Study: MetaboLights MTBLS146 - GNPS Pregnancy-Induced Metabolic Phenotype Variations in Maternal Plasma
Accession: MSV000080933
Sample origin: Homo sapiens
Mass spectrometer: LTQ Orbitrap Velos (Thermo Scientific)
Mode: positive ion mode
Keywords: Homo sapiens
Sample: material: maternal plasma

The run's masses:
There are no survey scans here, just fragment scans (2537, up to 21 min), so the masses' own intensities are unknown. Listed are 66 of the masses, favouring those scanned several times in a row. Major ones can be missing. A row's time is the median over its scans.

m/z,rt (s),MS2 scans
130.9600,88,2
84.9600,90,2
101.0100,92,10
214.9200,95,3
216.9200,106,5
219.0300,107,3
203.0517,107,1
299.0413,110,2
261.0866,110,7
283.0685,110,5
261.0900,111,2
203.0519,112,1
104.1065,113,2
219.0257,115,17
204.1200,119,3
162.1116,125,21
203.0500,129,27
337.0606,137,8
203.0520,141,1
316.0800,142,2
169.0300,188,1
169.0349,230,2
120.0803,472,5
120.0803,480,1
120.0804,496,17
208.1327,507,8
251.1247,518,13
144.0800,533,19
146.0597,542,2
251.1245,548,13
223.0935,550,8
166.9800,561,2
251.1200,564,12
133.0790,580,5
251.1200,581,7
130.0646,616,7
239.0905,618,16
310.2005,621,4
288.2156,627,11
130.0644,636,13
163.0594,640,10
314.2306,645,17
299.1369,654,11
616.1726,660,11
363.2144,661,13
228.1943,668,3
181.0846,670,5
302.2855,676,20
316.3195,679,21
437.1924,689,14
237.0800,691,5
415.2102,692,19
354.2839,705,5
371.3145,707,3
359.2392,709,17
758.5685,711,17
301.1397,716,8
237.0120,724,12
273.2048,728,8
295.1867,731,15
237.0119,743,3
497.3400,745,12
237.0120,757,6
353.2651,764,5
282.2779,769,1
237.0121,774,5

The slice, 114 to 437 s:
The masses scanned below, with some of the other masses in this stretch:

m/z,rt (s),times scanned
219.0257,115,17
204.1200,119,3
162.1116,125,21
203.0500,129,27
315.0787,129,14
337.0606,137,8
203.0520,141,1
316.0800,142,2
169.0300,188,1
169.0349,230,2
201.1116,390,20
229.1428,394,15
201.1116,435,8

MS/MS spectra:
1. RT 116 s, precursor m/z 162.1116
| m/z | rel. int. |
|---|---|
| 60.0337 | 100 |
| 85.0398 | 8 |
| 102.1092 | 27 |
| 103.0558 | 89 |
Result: Best ion formula, uncertain: C7H16NO3+. A better scan would help confirm this. Some main peaks are unassigned, so the spectrum may be mixed.

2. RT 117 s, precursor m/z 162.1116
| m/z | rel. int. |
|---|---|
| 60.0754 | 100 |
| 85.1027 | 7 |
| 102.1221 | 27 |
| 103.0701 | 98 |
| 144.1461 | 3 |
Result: The ion is C7H16NO3+. A better scan would help confirm this. Some main peaks are unassigned, so the spectrum may be mixed.

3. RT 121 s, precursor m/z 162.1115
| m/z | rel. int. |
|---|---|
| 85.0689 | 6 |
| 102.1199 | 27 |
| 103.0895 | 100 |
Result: Best ion formula, uncertain: C7H16NO3+. A better scan would help confirm this. Some main peaks are unassigned, so the spectrum may be mixed.

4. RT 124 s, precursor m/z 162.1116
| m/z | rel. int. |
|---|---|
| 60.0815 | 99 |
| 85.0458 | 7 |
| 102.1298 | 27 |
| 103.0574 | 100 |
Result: Best ion formula, uncertain: C7H16NO3+. A better scan would help confirm this. Some main peaks are unassigned, so the spectrum may be mixed.

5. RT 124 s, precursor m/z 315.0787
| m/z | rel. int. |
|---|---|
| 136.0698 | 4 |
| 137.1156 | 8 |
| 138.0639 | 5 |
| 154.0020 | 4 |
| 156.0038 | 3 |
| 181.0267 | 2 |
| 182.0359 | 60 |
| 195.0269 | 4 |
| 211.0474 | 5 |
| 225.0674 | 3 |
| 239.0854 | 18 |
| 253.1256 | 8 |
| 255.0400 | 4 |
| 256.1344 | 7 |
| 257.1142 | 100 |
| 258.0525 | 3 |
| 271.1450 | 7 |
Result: Best ion formula, uncertain: C10H16N2NaO8+. A better scan would help confirm this. Some main peaks are unassigned, so the spectrum may be mixed.

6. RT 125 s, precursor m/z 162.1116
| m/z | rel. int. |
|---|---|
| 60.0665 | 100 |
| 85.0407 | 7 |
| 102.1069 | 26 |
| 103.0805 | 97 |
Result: Best ion formula, uncertain: C7H16NO3+. A better scan would help confirm this. Some main peaks are unassigned, so the spectrum may be mixed.

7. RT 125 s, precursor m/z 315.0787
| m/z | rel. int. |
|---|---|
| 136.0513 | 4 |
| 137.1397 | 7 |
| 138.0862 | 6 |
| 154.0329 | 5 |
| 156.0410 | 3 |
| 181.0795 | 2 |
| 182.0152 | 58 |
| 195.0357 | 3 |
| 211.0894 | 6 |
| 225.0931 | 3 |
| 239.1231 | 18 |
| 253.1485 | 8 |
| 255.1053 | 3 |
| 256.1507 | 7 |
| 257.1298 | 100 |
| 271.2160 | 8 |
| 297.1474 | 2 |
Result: Best ion formula, uncertain: C10H16N2NaO8+. A better scan would help confirm this. Some main peaks are unassigned, so the spectrum may be mixed.

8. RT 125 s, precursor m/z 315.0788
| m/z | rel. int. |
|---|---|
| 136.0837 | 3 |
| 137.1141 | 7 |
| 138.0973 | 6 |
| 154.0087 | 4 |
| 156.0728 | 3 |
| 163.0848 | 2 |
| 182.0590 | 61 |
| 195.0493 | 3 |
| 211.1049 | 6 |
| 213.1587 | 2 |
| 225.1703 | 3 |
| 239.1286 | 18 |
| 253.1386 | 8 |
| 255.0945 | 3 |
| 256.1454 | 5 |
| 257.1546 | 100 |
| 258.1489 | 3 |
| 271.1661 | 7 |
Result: Best ion formula, uncertain: C10H16N2NaO8+. A better scan would help confirm this. Some main peaks are unassigned, so the spectrum may be mixed.

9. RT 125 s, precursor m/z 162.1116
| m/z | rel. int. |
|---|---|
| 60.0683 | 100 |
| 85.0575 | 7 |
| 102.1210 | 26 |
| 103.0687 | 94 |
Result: Best ion formula, uncertain: C7H16NO3+. A better scan would help confirm this. Some main peaks are unassigned, so the spectrum may be mixed.

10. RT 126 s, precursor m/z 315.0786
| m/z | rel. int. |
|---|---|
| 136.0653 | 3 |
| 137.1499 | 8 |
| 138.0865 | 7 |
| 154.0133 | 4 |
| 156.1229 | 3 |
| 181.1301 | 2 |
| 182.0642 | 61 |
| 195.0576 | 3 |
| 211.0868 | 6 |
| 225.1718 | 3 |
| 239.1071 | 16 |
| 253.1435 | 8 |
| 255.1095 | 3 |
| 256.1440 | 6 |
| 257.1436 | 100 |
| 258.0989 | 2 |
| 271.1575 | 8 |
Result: Best ion formula, uncertain: C10H16N2NaO8+. A better scan would help confirm this. Some main peaks are unassigned, so the spectrum may be mixed.

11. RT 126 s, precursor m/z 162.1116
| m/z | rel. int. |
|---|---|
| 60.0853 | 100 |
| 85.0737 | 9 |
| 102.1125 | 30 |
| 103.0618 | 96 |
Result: Best ion formula, uncertain: C7H16NO3+. A better scan would help confirm this.

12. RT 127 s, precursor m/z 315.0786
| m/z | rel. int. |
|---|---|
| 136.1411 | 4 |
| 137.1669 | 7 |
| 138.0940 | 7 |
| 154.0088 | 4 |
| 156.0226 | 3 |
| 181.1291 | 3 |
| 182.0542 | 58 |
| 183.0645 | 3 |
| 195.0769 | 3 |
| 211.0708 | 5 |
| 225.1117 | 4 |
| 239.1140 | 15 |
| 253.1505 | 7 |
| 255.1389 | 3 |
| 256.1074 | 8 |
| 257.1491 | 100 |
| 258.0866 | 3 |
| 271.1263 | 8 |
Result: Best ion formula, uncertain: C10H16N2NaO8+. A better scan would help confirm this. Some main peaks are unassigned, so the spectrum may be mixed.

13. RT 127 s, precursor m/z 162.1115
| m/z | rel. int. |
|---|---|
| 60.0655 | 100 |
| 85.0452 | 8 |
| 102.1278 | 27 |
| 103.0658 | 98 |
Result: Best ion formula, uncertain: C7H16NO3+. A better scan would help confirm this. Some main peaks are unassigned, so the spectrum may be mixed.

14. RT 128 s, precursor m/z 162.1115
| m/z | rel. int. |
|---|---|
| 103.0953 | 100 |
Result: Best ion formula, uncertain: C7H16NO3+. A better scan would help confirm this. Some main peaks are unassigned, so the spectrum may be mixed.

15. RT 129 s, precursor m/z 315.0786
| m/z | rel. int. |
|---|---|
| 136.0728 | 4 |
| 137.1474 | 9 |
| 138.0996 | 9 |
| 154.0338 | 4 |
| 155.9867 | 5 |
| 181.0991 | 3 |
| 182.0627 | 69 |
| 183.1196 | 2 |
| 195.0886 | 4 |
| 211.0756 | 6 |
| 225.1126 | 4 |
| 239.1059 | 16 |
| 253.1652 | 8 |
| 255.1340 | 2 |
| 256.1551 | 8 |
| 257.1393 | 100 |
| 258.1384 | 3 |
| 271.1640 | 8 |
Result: Best ion formula, uncertain: C10H16N2NaO8+. A better scan would help confirm this. Some main peaks are unassigned, so the spectrum may be mixed.

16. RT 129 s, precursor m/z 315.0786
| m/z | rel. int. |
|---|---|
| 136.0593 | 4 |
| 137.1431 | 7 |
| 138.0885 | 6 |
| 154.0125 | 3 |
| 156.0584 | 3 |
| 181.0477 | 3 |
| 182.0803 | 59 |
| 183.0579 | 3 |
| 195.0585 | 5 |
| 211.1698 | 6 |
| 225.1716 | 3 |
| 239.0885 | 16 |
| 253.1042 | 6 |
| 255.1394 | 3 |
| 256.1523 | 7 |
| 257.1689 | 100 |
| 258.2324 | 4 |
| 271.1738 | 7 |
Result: Best ion formula, uncertain: C10H16N2NaO8+. A better scan would help confirm this. Some main peaks are unassigned, so the spectrum may be mixed.

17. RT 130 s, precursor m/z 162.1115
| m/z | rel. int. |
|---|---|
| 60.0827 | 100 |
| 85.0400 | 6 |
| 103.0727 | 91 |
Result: Best ion formula, uncertain: C7H16NO3+. A better scan would help confirm this. Some main peaks are unassigned, so the spectrum may be mixed.

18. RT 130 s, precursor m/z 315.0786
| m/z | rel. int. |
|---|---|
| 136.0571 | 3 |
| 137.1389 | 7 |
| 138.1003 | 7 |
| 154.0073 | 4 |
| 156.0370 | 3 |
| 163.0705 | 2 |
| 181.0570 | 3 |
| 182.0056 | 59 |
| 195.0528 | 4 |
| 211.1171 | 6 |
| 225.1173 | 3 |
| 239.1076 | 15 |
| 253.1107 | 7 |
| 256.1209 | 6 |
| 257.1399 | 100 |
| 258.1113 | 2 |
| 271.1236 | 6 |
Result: Best ion formula, uncertain: C10H16N2NaO8+. A better scan would help confirm this. Some main peaks are unassigned, so the spectrum may be mixed.

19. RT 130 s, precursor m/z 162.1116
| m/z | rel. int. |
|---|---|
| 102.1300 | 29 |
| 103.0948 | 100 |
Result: Best ion formula, uncertain: C7H16NO3+. A better scan would help confirm this. Some main peaks are unassigned, so the spectrum may be mixed.

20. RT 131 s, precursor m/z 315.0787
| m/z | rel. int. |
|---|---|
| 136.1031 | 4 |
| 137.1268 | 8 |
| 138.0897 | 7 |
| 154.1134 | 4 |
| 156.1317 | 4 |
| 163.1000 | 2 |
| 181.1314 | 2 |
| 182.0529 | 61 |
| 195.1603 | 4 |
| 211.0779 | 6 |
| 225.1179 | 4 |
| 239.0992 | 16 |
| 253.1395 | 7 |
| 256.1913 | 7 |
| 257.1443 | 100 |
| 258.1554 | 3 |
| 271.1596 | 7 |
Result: Best ion formula, uncertain: C10H16N2NaO8+. A better scan would help confirm this. Some main peaks are unassigned, so the spectrum may be mixed.

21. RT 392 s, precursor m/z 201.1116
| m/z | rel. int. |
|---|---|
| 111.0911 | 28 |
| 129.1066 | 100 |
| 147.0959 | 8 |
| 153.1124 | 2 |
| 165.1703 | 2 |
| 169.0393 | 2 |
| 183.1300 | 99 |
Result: Best ion formula, uncertain: C10H17O4+. A better scan would help confirm this. Some main peaks are unassigned, so the spectrum may be mixed.

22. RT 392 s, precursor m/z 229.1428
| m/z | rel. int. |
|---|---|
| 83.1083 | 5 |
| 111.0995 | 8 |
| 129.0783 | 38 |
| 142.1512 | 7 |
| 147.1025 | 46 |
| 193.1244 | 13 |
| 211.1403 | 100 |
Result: Best ion formula, uncertain: C12H21O4+. A better scan would help confirm this. Some main peaks are unassigned, so the spectrum may be mixed.

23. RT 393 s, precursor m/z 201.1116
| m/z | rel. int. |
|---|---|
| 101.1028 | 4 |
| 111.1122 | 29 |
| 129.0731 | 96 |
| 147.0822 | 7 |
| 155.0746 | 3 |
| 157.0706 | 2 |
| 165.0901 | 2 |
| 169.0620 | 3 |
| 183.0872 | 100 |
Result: Best ion formula, uncertain: C10H17O4+. A better scan would help confirm this. Some main peaks are unassigned, so the spectrum may be mixed.

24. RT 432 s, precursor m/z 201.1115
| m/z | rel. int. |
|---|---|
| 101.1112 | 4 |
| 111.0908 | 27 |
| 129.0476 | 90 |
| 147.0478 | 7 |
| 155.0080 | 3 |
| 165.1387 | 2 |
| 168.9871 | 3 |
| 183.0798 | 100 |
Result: Best ion formula, uncertain: C10H17O4+. A better scan would help confirm this. Some main peaks are unassigned, so the spectrum may be mixed.

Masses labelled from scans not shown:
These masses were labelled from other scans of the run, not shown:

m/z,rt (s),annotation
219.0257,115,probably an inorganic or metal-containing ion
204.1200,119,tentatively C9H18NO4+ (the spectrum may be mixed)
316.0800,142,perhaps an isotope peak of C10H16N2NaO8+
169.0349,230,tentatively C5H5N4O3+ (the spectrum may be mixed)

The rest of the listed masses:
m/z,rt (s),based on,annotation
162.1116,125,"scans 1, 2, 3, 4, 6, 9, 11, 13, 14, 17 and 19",tentatively C7H16NO3+ (the spectrum may be mixed)
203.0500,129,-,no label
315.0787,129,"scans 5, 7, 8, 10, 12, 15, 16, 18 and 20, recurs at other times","tentatively C10H16N2NaO8+ (the spectrum may be mixed) (perhaps background, or a peak's tail)"
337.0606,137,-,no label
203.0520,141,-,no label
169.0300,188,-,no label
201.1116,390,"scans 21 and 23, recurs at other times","tentatively C10H17O4+ (the spectrum may be mixed) (perhaps background, or a peak's tail)"
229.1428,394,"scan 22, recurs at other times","tentatively C12H21O4+ (the spectrum may be mixed) (perhaps background, or a peak's tail)"
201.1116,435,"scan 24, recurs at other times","tentatively C10H17O4+ (the spectrum may be mixed) (perhaps background, or a peak's tail)"